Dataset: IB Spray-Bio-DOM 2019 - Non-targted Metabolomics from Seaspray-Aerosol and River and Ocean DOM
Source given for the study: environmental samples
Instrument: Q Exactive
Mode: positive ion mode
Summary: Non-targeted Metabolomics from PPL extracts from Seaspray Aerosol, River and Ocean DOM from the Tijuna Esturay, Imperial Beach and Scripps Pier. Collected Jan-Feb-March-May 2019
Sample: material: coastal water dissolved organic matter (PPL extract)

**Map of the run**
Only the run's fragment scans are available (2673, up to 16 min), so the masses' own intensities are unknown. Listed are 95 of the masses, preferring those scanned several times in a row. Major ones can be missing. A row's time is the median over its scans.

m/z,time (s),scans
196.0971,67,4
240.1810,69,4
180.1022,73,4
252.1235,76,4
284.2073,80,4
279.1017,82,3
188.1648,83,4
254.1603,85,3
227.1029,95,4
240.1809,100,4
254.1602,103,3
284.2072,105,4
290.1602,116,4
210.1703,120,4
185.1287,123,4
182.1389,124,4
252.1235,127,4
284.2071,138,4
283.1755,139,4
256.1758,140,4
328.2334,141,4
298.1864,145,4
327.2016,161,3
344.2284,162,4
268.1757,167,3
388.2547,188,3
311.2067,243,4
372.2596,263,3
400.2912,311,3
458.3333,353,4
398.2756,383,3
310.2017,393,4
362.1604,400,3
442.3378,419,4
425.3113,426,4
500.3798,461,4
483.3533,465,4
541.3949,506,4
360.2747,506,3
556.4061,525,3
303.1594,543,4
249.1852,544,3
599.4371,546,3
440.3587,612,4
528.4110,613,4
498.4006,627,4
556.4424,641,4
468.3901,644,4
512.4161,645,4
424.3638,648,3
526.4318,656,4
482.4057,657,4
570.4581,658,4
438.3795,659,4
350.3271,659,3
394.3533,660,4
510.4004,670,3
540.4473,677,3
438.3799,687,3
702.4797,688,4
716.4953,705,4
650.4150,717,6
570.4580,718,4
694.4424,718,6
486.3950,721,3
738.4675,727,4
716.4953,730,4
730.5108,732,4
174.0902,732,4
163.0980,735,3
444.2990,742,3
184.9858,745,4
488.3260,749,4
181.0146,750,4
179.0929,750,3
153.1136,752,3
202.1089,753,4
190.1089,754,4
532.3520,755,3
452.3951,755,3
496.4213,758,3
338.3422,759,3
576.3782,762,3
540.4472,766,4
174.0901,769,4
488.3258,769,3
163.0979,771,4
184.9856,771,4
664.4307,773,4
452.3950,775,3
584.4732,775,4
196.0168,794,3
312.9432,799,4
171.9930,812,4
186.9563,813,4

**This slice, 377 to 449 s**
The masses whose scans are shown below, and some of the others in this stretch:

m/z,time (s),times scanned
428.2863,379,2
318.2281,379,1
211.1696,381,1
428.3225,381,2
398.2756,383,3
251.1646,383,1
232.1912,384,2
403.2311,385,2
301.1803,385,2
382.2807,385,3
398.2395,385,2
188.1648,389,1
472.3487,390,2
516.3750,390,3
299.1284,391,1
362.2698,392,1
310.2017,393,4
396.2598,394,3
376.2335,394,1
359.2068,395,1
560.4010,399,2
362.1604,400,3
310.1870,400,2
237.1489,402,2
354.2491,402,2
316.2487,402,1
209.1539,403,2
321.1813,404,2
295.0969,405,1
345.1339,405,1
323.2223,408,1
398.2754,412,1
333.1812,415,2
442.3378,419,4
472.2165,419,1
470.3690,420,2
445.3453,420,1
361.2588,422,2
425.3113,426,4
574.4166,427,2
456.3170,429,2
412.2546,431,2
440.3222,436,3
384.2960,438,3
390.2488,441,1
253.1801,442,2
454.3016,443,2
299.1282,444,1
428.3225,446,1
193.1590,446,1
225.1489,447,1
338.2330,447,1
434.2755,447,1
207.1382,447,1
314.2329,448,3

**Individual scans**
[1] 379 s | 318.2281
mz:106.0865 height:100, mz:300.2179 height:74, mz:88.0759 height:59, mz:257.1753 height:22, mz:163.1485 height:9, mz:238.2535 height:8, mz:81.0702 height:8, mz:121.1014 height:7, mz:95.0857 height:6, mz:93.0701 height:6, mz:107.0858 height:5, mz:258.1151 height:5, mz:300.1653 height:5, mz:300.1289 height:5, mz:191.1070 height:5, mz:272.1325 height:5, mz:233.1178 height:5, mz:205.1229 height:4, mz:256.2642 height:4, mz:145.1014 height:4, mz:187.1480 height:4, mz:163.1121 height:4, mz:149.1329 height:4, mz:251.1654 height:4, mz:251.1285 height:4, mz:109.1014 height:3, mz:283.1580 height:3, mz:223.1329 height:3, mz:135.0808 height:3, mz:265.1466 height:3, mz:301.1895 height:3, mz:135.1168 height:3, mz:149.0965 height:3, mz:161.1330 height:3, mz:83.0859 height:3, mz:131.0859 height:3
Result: Ion C16H32NO5+, likely [M+H]+ of C16H31NO5; structure open. Estimated probability 0.93.
Annotated peaks: 81.0702 = C6H9+; 88.0759 = C4H10NO+; 93.0701 = C7H9+; 95.0857 = C7H11+; 106.0865 = C4H12NO2+; 107.0858 = C8H11+; 121.1014 = C9H13+; 145.1014 = C11H13+; 163.1485 = C12H19+; 205.1229 = C13H17O2+; 257.1753 = C14H25O4+ loss of C2H7NO; 300.2179 = C16H30NO4+ loss of H2O

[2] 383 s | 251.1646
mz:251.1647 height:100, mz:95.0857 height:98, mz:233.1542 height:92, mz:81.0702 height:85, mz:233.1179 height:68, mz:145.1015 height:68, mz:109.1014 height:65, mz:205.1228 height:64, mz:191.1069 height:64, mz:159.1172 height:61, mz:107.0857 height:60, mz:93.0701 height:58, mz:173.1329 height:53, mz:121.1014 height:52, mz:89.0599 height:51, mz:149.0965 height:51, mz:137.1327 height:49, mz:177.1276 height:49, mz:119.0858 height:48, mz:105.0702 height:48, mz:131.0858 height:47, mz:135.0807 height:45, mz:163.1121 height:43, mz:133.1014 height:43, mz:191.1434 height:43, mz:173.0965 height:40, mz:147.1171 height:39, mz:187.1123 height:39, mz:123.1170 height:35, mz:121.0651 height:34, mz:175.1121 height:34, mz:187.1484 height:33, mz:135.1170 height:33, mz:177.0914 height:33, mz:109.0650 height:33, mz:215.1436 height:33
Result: Level 3: related to the [M+H-H2O]+ ion of artemisinin, CC1CCC2C(C)C(=O)OC3OC4(C)CCC1C32OO4, with +H2 -O (-13.9793 Da). That gives C15H23O3+. The scaffold is a hypothesis.
Annotated peaks: 81.0702 = C6H9+; 93.0701 = C7H9+; 95.0857 = C7H11+; 105.0702 = C8H9+; 107.0857 = C8H11+; 109.0650 = C7H9O+; 109.1014 = C8H13+; 119.0858 = C9H11+; 121.0651 = C8H9O+; 121.1014 = C9H13+; 131.0858 = C10H11+; 133.1014 = C10H13+; 135.0807 = C9H11O+; 135.1170 = C10H15+; 145.1015 = C11H13+; 147.1171 = C11H15+; 149.0965 = C10H13O+; 159.1172 = C12H15+ loss of C3H8O3; 163.1121 = C11H15O+ loss of C4H8O2; 173.0965 = C12H13O+; 173.1329 = C13H17+ loss of C2H6O3; 175.1121 = C12H15O+ loss of C3H8O2; 177.0914 = C11H13O2+ loss of C4H10O; 177.1276 = C12H17O+ loss of C3H6O2; 187.1123 = C13H15O+; 187.1484 = C14H19+ loss of CH2O2 + H2O; 191.1069 = C12H15O2+ loss of C3H8O; 191.1434 = C13H19O+ loss of C2H4O2; 205.1228 = C13H17O2+ loss of C2H6O; 215.1436 = C15H19O+ loss of 2 H2O; 233.1542 = C15H21O2+ loss of H2O; 251.1647 = C15H23O3+ precursor

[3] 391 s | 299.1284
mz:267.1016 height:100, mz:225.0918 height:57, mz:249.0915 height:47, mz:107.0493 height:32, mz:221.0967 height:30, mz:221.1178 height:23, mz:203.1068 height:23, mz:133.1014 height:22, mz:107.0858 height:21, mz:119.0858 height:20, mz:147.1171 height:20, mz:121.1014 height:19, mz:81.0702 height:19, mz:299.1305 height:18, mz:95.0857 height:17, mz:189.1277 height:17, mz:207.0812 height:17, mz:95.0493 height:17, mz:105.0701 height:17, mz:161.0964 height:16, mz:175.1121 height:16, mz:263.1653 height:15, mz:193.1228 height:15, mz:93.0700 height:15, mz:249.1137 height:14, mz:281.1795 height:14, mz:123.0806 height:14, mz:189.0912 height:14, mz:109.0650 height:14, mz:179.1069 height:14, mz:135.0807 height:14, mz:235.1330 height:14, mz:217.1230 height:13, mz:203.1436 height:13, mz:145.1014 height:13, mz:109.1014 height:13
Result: Composition C18H19O4+; not identified further. Estimated probability 0.99.
Annotated peaks: 81.0702 = C6H9+; 93.0700 = C7H9+; 95.0493 = C6H7O+; 95.0857 = C7H11+; 105.0701 = C8H9+; 107.0493 = C7H7O+; 107.0858 = C8H11+; 109.0650 = C7H9O+; 109.1014 = C8H13+; 119.0858 = C9H11+; 121.1014 = C9H13+; 123.0806 = C8H11O+; 133.1014 = C10H13+; 135.0807 = C9H11O+; 145.1014 = C11H13+; 147.1171 = C11H15+; 161.0964 = C11H13O+; 175.1121 = C12H15O+; 179.1069 = C11H15O2+; 189.0912 = C12H13O2+; 203.1068 = C13H15O2+ loss of C5H4O2; 207.0812 = C15H11O+ loss of C3H8O3; 217.1230 = C14H17O2+ loss of C4H2O2; 221.0967 = C16H13O+ loss of C2H6O3; 225.0918 = C15H13O2+ loss of C3H6O2; 249.0915 = C17H13O2+; 267.1016 = C17H15O3+ loss of CH4O; 299.1305 = C18H19O4+ precursor

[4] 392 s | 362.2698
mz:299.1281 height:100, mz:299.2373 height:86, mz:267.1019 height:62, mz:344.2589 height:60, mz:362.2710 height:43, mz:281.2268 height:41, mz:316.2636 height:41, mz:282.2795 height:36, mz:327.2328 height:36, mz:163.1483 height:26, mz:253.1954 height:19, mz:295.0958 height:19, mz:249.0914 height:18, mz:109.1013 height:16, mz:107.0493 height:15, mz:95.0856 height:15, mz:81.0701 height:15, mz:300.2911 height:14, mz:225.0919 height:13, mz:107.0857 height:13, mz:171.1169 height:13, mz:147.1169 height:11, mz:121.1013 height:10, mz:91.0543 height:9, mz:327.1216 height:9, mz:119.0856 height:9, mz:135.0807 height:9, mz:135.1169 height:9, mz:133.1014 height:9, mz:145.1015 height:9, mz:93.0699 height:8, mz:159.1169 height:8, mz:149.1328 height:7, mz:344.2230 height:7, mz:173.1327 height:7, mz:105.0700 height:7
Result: Composition C22H36NO3+; not identified further. Estimated probability 0.99.
Annotated peaks: 81.0701 = C6H9+; 91.0543 = C7H7+; 93.0699 = C7H9+; 95.0856 = C7H11+; 105.0700 = C8H9+; 107.0493 = C7H7O+; 107.0857 = C8H11+; 109.1013 = C8H13+; 119.0856 = C9H11+; 121.1013 = C9H13+; 133.1014 = C10H13+; 135.0807 = C9H11O+; 135.1169 = C10H15+; 145.1015 = C11H13+; 147.1169 = C11H15+; 149.1328 = C11H17+; 159.1169 = C12H15+; 163.1483 = C12H19+; 171.1169 = C13H15+; 173.1327 = C13H17+; 253.1954 = C19H25+; 281.2268 = C21H29+; 299.2373 = C21H31O+ loss of CH5NO2; 316.2636 = C21H34NO+ loss of CH2O2; 327.2328 = C22H31O2+ loss of H2O + NH3; 344.2589 = C22H34NO2+ loss of H2O; 362.2710 = C22H36NO3+ precursor

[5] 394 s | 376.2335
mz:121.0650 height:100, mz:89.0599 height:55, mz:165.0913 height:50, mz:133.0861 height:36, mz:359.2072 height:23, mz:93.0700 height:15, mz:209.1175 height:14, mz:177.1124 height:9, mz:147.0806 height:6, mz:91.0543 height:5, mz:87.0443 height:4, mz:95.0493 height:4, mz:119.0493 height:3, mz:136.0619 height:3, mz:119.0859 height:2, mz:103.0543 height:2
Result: [M+NH4]+ of C18H30O7, probably OCCOCCOCCOCCOCCOCCOc1ccccc1. Estimated probability 0.78.
Annotated peaks: 89.0599 = C4H9O2+; 91.0543 = C7H7+; 93.0700 = C7H9+; 121.0650 = C8H9O+; 133.0861 = C6H13O3+; 147.0806 = C10H11O+; 165.0913 = C10H13O2+; 177.1124 = C8H17O4+; 359.2072 = C18H31O7+ loss of NH3
Chance of each structure for C18H30O7 [M+NH4]+: 78% OCCOCCOCCOCCOCCOCCOc1ccccc1; 22% other

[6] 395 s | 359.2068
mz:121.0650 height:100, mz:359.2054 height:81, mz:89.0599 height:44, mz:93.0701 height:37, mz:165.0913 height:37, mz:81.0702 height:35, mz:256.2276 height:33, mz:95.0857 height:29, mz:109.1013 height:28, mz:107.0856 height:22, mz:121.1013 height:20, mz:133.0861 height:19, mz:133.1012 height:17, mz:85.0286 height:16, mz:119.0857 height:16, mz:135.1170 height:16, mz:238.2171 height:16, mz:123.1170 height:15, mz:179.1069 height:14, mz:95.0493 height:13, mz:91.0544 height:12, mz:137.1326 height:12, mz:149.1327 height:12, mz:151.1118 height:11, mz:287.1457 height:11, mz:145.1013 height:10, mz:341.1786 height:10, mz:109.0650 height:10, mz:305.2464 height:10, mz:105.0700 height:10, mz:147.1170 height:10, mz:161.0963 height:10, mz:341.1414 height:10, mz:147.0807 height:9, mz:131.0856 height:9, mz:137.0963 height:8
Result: Comes out with scan 5, and the two masses fit one molecule, C18H30O7, as [M+NH4]+ there and [M+H]+ here. The ion is then C18H31O7+.
Annotated peaks: 81.0702 = C6H9+; 85.0286 = C4H5O2+; 89.0599 = C4H9O2+; 91.0544 = C7H7+; 93.0701 = C7H9+; 95.0493 = C6H7O+; 95.0857 = C7H11+; 105.0700 = C8H9+; 107.0856 = C8H11+; 109.0650 = C7H9O+; 109.1013 = C8H13+; 119.0857 = C9H11+; 121.0650 = C8H9O+; 121.1013 = C9H13+; 123.1170 = C9H15+; 131.0856 = C10H11+; 133.0861 = C6H13O3+; 133.1012 = C10H13+; 135.1170 = C10H15+; 137.0963 = C9H13O+; 137.1326 = C10H17+; 145.1013 = C11H13+; 147.0807 = C10H11O+; 147.1170 = C11H15+; 149.1327 = C11H17+; 151.1118 = C10H15O+; 161.0963 = C11H13O+; 165.0913 = C10H13O2+; 179.1069 = C11H15O2+; 359.2054 = C18H31O7+ precursor
Chance of each structure for C18H30O7 [M+H]+: 44% OCCOCCOCCOCCOCCOCCOc1ccccc1; 3% O=C1CCC2C1CC1OCCOCCOCCOCCOCCOC12; 53% other

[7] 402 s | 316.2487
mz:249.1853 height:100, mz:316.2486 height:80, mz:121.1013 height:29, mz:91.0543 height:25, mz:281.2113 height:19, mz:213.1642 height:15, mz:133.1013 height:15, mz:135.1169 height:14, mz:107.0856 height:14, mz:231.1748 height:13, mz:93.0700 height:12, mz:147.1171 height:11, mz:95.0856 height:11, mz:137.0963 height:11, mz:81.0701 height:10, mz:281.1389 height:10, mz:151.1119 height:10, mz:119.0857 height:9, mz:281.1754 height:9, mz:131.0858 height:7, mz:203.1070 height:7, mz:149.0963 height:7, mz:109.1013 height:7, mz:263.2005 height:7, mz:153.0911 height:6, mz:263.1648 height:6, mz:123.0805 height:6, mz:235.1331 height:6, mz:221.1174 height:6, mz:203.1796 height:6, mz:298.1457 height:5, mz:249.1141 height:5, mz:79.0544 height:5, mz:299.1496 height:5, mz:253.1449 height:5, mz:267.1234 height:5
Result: Ion C17H34NO4+, likely [M+NH4]+ of C17H30O4; structure open. Estimated probability 0.93.
Annotated peaks: 79.0544 = C6H7+; 81.0701 = C6H9+; 91.0543 = C7H7+; 93.0700 = C7H9+; 95.0856 = C7H11+; 107.0856 = C8H11+; 109.1013 = C8H13+; 119.0857 = C9H11+; 121.1013 = C9H13+; 123.0805 = C8H11O+; 131.0858 = C10H11+; 133.1013 = C10H13+; 135.1169 = C10H15+; 137.0963 = C9H13O+; 147.1171 = C11H15+; 149.0963 = C10H13O+; 151.1119 = C10H15O+; 153.0911 = C9H13O2+; 203.1796 = C15H23+; 213.1642 = C16H21+; 231.1748 = C16H23O+; 249.1853 = C16H25O2+; 263.2005 = C17H27O2+ loss of 2 H2O + NH3; 281.2113 = C17H29O3+ loss of H2O + NH3; 316.2486 = C17H34NO4+ precursor

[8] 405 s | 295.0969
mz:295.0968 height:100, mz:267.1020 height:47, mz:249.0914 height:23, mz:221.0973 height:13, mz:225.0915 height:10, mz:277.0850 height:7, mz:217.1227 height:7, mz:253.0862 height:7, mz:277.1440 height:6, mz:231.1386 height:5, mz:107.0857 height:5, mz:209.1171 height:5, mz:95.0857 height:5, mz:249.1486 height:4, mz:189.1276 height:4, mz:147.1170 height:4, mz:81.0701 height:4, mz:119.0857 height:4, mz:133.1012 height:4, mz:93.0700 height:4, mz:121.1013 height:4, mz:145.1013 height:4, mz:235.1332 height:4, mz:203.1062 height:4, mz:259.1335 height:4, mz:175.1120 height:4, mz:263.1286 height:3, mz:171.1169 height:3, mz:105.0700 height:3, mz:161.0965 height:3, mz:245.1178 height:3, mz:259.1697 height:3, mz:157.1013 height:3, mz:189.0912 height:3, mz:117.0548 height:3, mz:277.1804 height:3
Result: Composition C18H15O4+; not identified further. Estimated probability 0.99.
Annotated peaks: 81.0701 = C6H9+; 93.0700 = C7H9+; 105.0700 = C8H9+; 221.0973 = C16H13O+ loss of C2H2O3; 225.0915 = C15H13O2+ loss of C3H2O2; 249.0914 = C17H13O2+ loss of CH2O2; 253.0862 = C16H13O3+ loss of C2H2O; 267.1020 = C17H15O3+ loss of CO; 295.0968 = C18H15O4+ precursor

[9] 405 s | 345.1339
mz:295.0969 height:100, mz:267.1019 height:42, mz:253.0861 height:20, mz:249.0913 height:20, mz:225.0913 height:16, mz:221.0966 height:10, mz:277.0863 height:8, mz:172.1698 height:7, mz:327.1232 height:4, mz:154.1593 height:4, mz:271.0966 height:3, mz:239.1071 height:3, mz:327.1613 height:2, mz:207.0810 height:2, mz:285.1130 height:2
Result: Ion C19H21O6+, likely [M+H]+ of C19H20O6; structure open. Estimated probability 0.82.
Annotated peaks: 221.0966 = C16H13O+; 225.0913 = C15H13O2+; 249.0913 = C17H13O2+; 253.0861 = C16H13O3+ loss of C3H8O3; 267.1019 = C17H15O3+ loss of C2H6O3; 277.0863 = C18H13O3+; 295.0969 = C18H15O4+

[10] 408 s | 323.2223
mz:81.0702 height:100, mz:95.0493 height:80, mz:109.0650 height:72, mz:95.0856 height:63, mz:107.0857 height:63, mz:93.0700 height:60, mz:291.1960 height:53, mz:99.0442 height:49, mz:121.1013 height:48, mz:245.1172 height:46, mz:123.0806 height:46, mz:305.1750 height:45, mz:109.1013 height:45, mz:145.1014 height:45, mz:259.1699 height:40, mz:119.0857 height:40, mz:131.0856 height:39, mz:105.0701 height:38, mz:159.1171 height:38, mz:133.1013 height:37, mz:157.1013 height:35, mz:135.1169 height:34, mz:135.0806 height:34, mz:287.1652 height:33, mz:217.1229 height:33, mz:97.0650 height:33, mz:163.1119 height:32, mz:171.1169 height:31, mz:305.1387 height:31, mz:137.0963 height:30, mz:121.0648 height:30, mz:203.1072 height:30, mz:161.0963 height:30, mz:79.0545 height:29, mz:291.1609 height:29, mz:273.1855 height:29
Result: Ion C19H31O4+, likely [M+H]+ of C19H30O4; structure open. Estimated probability 0.83.
Annotated peaks: 79.0545 = C6H7+; 81.0702 = C6H9+; 93.0700 = C7H9+; 95.0493 = C6H7O+; 95.0856 = C7H11+; 97.0650 = C6H9O+; 99.0442 = C5H7O2+; 105.0701 = C8H9+; 107.0857 = C8H11+; 109.0650 = C7H9O+; 109.1013 = C8H13+; 119.0857 = C9H11+; 121.0648 = C8H9O+; 121.1013 = C9H13+; 123.0806 = C8H11O+; 131.0856 = C10H11+; 133.1013 = C10H13+; 135.0806 = C9H11O+; 135.1169 = C10H15+; 137.0963 = C9H13O+; 145.1014 = C11H13+; 157.1013 = C12H13+; 159.1171 = C12H15+; 161.0963 = C11H13O+; 163.1119 = C11H15O+; 171.1169 = C13H15+; 259.1699 = C17H23O2+; 273.1855 = C18H25O2+; 291.1960 = C18H27O3+ loss of CH4O

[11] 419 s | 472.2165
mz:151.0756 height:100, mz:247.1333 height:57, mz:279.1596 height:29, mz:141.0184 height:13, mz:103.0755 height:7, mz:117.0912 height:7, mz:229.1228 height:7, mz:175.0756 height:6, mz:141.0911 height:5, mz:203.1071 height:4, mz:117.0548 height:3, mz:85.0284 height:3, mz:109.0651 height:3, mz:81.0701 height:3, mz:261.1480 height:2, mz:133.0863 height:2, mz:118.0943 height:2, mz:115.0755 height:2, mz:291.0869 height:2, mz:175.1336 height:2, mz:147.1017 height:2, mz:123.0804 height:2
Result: Formula candidates: C26H34NO5S+, score 0.14. Fragments with one fitting formula: 151.0756 C9H11O2+, 141.0184 C6H5O4+, 117.0912 C6H13O2+, 103.0755 C5H11O2+.

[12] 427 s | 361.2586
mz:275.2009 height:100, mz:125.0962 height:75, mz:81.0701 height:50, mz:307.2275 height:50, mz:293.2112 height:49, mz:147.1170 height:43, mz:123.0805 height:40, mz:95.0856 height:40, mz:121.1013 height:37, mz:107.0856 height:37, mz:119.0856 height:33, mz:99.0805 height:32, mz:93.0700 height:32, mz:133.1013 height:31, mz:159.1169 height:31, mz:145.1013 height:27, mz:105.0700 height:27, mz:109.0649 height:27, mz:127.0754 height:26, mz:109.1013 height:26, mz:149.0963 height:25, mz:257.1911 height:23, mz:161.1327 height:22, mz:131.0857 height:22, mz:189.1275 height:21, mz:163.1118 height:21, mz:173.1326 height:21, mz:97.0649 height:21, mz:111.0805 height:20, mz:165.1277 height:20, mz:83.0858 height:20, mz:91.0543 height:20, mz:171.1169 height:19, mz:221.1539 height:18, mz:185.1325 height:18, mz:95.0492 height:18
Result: Ion C19H37O6+, likely [M+H]+ of C19H36O6; structure open. Estimated probability 0.98. Class: Fatty Acyls.
Annotated peaks: 81.0701 = C6H9+; 83.0858 = C6H11+; 91.0543 = C7H7+; 93.0700 = C7H9+; 95.0492 = C6H7O+; 95.0856 = C7H11+; 97.0649 = C6H9O+; 99.0805 = C6H11O+; 105.0700 = C8H9+; 107.0856 = C8H11+; 109.0649 = C7H9O+; 109.1013 = C8H13+; 111.0805 = C7H11O+; 119.0856 = C9H11+; 121.1013 = C9H13+; 123.0805 = C8H11O+; 125.0962 = C8H13O+; 127.0754 = C7H11O2+; 131.0857 = C10H11+; 133.1013 = C10H13+; 145.1013 = C11H13+; 147.1170 = C11H15+; 149.0963 = C10H13O+; 159.1169 = C12H15+; 161.1327 = C12H17+; 163.1118 = C11H15O+; 165.1277 = C11H17O+; 171.1169 = C13H15+; 173.1326 = C13H17+; 185.1325 = C14H17+; 189.1275 = C13H17O+; 257.1911 = C18H25O+; 275.2009 = C18H27O2+; 293.2112 = C18H29O3+; 307.2275 = C19H31O3+ loss of 3 H2O

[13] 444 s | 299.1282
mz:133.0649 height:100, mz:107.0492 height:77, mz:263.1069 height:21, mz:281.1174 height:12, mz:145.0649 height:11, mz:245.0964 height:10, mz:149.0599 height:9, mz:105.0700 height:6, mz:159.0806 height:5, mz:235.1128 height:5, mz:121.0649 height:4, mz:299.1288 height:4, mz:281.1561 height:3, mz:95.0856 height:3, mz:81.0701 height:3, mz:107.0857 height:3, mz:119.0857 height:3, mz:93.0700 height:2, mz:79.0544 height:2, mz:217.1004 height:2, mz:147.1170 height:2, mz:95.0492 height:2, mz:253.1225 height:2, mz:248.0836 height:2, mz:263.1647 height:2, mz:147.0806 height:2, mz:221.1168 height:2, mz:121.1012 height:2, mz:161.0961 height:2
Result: Enterolactone, C18H18O4, [M+H]+, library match (level 2). SMILES c1(CC2C(=O)OCC2Cc2cccc(O)c2)cccc(O)c1. Compound class: Furanoid lignans.
Annotated peaks: 79.0544 = C6H7+; 105.0700 = C8H9+; 107.0492 = C7H7O+; 121.0649 = C8H9O+; 133.0649 = C9H9O+; 145.0649 = C10H9O+; 147.0806 = C10H11O+; 149.0599 = C9H9O2+; 159.0806 = C11H11O+; 235.1128 = C17H15O+ loss of CH2O2 + H2O; 245.0964 = C18H13O+ loss of 3 H2O; 253.1225 = C17H17O2+ loss of CH2O2; 263.1069 = C18H15O2+ loss of 2 H2O; 281.1174 = C18H17O3+ loss of H2O; 299.1288 = C18H19O4+ precursor

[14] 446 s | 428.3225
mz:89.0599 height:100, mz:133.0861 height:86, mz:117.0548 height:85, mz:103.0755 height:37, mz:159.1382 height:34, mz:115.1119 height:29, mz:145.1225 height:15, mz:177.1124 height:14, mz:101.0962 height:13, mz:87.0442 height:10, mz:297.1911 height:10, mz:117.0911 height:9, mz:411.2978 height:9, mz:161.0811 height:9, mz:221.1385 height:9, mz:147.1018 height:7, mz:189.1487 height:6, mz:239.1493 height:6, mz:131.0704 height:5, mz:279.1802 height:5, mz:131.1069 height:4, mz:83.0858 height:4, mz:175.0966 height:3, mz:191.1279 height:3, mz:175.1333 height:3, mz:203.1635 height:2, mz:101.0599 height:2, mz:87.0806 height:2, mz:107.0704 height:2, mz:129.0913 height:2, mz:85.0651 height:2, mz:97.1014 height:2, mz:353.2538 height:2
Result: Ion C20H46NO8+, likely [M+NH4]+ of C20H42O8; structure open. Estimated probability 0.93. Class: Organooxygen compounds.
Annotated peaks: 83.0858 = C6H11+; 87.0442 = C4H7O2+; 89.0599 = C4H9O2+; 101.0962 = C6H13O+; 103.0755 = C5H11O2+; 115.1119 = C7H15O+; 117.0548 = C5H9O3+; 117.0911 = C6H13O2+; 131.0704 = C6H11O3+; 131.1069 = C7H15O2+; 133.0861 = C6H13O3+; 145.1225 = C8H17O2+; 147.1018 = C7H15O3+; 159.1382 = C9H19O2+; 161.0811 = C7H13O4+; 177.1124 = C8H17O4+; 189.1487 = C10H21O3+; 221.1385 = C10H21O5+; 239.1493 = C10H23O6+; 297.1911 = C13H29O7+

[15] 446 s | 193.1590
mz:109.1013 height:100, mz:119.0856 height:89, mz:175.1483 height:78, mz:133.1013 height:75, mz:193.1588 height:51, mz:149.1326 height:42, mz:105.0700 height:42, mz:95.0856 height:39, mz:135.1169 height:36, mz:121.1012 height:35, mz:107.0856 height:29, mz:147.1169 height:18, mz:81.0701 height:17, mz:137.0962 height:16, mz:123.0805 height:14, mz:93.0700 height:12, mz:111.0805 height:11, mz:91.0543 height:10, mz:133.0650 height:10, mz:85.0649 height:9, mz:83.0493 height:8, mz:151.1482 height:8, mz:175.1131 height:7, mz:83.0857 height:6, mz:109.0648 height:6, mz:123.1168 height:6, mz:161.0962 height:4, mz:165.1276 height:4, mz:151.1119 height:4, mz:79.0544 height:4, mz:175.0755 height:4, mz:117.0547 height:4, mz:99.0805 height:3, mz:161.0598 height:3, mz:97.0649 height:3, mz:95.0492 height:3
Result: Composition C13H21O+; not identified further. Estimated probability 1.00.
Annotated peaks: 81.0701 = C6H9+; 83.0493 = C5H7O+; 83.0857 = C6H11+; 85.0649 = C5H9O+; 91.0543 = C7H7+; 93.0700 = C7H9+; 95.0856 = C7H11+ loss of C6H10O; 105.0700 = C8H9+ loss of C5H12O; 107.0856 = C8H11+ loss of C5H10O; 109.0648 = C7H9O+ loss of C6H12; 109.1013 = C8H13+ loss of C5H8O; 111.0805 = C7H11O+ loss of C6H10; 119.0856 = C9H11+ loss of C4H10O; 121.1012 = C9H13+ loss of C4H8O; 123.0805 = C8H11O+ loss of C5H10; 123.1168 = C9H15+ loss of C4H6O; 133.1013 = C10H13+ loss of C3H8O; 135.1169 = C10H15+ loss of C3H6O; 137.0962 = C9H13O+ loss of C4H8; 147.1169 = C11H15+ loss of C2H6O; 149.1326 = C11H17+ loss of C2H4O; 151.1482 = C11H19+ loss of C2H2O; 165.1276 = C11H17O+ loss of C2H4; 175.1483 = C13H19+ loss of H2O; 193.1588 = C13H21O+ precursor

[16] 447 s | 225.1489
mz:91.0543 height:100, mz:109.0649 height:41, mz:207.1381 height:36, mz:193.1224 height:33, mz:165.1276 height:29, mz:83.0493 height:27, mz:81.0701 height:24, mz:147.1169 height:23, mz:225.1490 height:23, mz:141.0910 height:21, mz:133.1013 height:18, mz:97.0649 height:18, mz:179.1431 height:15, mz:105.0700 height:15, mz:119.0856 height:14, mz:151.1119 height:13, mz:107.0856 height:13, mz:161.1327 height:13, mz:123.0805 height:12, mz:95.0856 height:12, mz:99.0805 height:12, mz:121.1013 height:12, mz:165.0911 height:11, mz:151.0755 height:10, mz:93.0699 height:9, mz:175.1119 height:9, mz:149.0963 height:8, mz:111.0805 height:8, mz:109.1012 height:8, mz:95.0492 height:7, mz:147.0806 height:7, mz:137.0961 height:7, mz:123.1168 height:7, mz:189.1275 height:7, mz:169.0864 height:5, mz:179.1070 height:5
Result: [M+H]+ of C13H20O3. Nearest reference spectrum Methyl jasmonate, CCC=CCC1C(=O)CCC1CC(=O)OC; the fit is partial, so an isomer is as likely.
Annotated peaks: 81.0701 = C6H9+; 83.0493 = C5H7O+; 91.0543 = C7H7+; 93.0699 = C7H9+; 95.0492 = C6H7O+; 95.0856 = C7H11+; 97.0649 = C6H9O+; 105.0700 = C8H9+; 107.0856 = C8H11+; 109.0649 = C7H9O+; 109.1012 = C8H13+; 111.0805 = C7H11O+; 119.0856 = C9H11+; 121.1013 = C9H13+; 123.0805 = C8H11O+; 123.1168 = C9H15+; 133.1013 = C10H13+ loss of C3H8O3; 147.1169 = C11H15+ loss of C2H6O3; 149.0963 = C10H13O+ loss of C3H8O2; 151.0755 = C9H11O2+ loss of C4H10O; 151.1119 = C10H15O+ loss of C3H6O2; 161.1327 = C12H17+ loss of CH2O2 + H2O; 165.0911 = C10H13O2+ loss of C3H8O; 165.1276 = C11H17O+ loss of C2H4O2; 169.0864 = C9H13O3+ loss of C4H8; 175.1119 = C12H15O+; 189.1275 = C13H17O+ loss of 2 H2O; 193.1224 = C12H17O2+ loss of CH4O; 207.1381 = C13H19O2+ loss of H2O; 225.1490 = C13H21O3+ precursor

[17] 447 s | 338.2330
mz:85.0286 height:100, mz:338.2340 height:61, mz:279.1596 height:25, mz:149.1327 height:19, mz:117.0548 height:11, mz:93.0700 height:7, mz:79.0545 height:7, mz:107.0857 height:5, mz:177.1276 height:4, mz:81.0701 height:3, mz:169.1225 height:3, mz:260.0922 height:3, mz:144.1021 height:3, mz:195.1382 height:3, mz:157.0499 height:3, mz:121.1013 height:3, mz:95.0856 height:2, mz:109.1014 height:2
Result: CAR 12:3, C19H31NO4, [M+H]+; acylcarnitine by its class-specific fragments. Double-bond position and branching are not determined.
Annotated peaks: 79.0545 = C6H7+; 85.0286 = C4H5O2+; 93.0700 = C7H9+; 107.0857 = C8H11+; 117.0548 = C5H9O3+; 149.1327 = C11H17+; 177.1276 = C12H17O+; 279.1596 = C16H23O4+ loss of C3H9N; 338.2340 = C19H32NO4+ precursor

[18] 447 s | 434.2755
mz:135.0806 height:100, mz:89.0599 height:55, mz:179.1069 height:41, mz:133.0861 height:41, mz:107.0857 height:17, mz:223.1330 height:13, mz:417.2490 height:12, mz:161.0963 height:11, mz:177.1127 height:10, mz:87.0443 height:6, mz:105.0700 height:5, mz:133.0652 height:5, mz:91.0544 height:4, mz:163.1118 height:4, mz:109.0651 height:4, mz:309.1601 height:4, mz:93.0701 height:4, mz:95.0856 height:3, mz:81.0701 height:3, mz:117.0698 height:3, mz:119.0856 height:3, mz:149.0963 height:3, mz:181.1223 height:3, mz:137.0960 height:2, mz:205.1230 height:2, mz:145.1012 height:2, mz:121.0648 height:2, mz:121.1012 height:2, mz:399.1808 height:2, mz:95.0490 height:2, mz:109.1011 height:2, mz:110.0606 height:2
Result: Ion C21H40NO8+, likely [M+NH4]+ of C21H36O8; structure open. Estimated probability 0.91.
Annotated peaks: 87.0443 = C4H7O2+; 89.0599 = C4H9O2+; 91.0544 = C7H7+; 105.0700 = C8H9+; 107.0857 = C8H11+; 133.0652 = C9H9O+; 133.0861 = C6H13O3+; 135.0806 = C9H11O+; 161.0963 = C11H13O+; 163.1118 = C11H15O+; 177.1127 = C8H17O4+; 179.1069 = C11H15O2+; 223.1330 = C13H19O3+; 417.2490 = C21H37O8+ loss of NH3

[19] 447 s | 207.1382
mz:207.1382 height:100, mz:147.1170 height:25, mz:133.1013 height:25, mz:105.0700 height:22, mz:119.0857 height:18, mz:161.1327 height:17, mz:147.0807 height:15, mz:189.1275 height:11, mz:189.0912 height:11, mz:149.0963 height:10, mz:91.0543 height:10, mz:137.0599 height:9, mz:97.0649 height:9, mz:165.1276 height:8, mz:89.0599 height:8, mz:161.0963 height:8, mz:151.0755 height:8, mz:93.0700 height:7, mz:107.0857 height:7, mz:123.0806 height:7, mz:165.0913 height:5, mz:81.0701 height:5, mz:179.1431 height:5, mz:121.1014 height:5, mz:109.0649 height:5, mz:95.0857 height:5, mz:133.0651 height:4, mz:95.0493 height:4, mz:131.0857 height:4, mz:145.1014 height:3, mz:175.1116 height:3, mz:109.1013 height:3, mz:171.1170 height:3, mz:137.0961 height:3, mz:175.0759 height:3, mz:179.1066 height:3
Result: Appears at about the same time as scan 16, and the two masses fit one molecule, C13H20O3, as [M+H]+ there and [M+H-H2O]+ here. That would make the ion C13H19O2+.
Annotated peaks: 81.0701 = C6H9+; 91.0543 = C7H7+; 93.0700 = C7H9+; 95.0493 = C6H7O+; 95.0857 = C7H11+; 97.0649 = C6H9O+; 105.0700 = C8H9+; 107.0857 = C8H11+; 109.0649 = C7H9O+ loss of C6H10O; 109.1013 = C8H13+ loss of C5H6O2; 119.0857 = C9H11+ loss of C4H8O2; 121.1014 = C9H13+ loss of C4H6O2; 123.0806 = C8H11O+ loss of C5H8O; 131.0857 = C10H11+ loss of C3H8O2; 133.0651 = C9H9O+ loss of C4H10O; 133.1013 = C10H13+ loss of C3H6O2; 137.0599 = C8H9O2+ loss of C5H10; 137.0961 = C9H13O+ loss of C4H6O; 145.1014 = C11H13+ loss of C2H6O2; 147.0807 = C10H11O+ loss of C3H8O; 147.1170 = C11H15+ loss of C2H4O2; 149.0963 = C10H13O+ loss of C3H6O; 151.0755 = C9H11O2+ loss of C4H8; 161.0963 = C11H13O+ loss of C2H6O; 161.1327 = C12H17+ loss of CH2O2; 165.0913 = C10H13O2+ loss of C3H6; 165.1276 = C11H17O+ loss of C2H2O; 171.1170 = C13H15+ loss of 2 H2O; 175.1116 = C12H15O+ loss of CH4O; 179.1066 = C11H15O2+ loss of C2H4; 179.1431 = C12H19O+ loss of CO; 189.1275 = C13H17O+ loss of H2O; 207.1382 = C13H19O2+ precursor

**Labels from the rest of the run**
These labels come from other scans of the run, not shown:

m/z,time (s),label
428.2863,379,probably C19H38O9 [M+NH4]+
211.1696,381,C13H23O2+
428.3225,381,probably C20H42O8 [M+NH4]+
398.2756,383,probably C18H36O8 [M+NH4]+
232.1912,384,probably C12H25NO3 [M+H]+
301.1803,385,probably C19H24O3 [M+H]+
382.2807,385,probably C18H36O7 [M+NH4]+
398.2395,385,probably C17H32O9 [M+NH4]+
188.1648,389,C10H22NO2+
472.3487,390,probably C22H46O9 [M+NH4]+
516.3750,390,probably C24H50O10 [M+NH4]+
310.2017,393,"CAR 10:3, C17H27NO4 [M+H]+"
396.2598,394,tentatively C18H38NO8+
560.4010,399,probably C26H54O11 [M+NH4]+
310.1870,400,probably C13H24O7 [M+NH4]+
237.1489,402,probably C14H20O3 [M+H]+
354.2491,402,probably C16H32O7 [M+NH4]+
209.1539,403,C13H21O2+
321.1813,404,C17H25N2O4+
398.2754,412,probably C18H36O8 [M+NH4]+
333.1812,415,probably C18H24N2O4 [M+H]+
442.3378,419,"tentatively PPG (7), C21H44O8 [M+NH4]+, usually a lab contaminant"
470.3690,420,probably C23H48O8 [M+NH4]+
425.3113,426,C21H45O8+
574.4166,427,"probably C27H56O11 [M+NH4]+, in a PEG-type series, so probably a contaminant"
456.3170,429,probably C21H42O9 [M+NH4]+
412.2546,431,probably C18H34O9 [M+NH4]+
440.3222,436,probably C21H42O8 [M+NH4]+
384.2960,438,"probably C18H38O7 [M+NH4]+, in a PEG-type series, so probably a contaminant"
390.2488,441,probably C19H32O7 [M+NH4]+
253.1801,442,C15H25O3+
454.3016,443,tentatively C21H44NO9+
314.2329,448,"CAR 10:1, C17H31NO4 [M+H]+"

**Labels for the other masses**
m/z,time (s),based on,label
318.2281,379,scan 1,probably C16H31NO5 [M+H]+
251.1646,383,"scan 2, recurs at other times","C15H23O3+ (perhaps background, or a peak's tail)"
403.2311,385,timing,probably [M+Na]+ of the molecule that gives 398.2756 (C18H36O8)
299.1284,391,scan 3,C18H19O4+
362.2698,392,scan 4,C22H36NO3+
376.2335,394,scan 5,"likely OCCOCCOCCOCCOCCOCCOc1ccccc1, C18H30O7 [M+NH4]+, usually a lab contaminant"
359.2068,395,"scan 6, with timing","probably [M+H]+ of the molecule that gives 376.2335 (likely OCCOCCOCCOCCOCCOCCOc1ccccc1), usually a lab contaminant"
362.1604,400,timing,probably [M+NH4]+ of the molecule that gives 345.1339 (C19H20O6)
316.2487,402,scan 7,probably C17H30O4 [M+NH4]+
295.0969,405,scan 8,C18H15O4+
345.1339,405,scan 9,probably C19H20O6 [M+H]+
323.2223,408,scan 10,probably C19H30O4 [M+H]+
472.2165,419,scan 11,unassigned
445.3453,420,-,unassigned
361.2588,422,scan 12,probably C19H36O6 [M+H]+
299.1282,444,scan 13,"putatively Enterolactone, C18H18O4 [M+H]+"
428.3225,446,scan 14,"probably C20H42O8 [M+NH4]+, in a PEG-type series, so probably a contaminant"
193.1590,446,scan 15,C13H21O+
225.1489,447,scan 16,"tentatively Methyl jasmonate or an isomer, C13H20O3 [M+H]+"
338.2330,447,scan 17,"CAR 12:3, C19H31NO4 [M+H]+"
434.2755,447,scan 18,probably C21H36O8 [M+NH4]+
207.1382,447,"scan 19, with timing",probably [M+H-H2O]+ of the molecule that gives 225.1489 (tentatively Methyl jasmonate or an isomer)

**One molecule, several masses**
- At 383 s, 2 masses probably come from one molecule, C18H36O8: 398.2756 [M+NH4]+ and 403.2311 [M+Na]+.
- At 394 s, 2 masses probably come from one molecule, likely OCCOCCOCCOCCOCCOCCOc1ccccc1 (C18H30O7), usually a lab contaminant: 376.2335 [M+NH4]+ and 359.2068 [M+H]+.
- At 405 s, 2 masses probably come from one molecule, C19H20O6: 345.1339 [M+H]+ and 362.1604 [M+NH4]+.
- At 447 s, 2 masses probably come from one molecule, tentatively Methyl jasmonate or an isomer (C13H20O3): 225.1489 [M+H]+ and 207.1382 [M+H-H2O]+.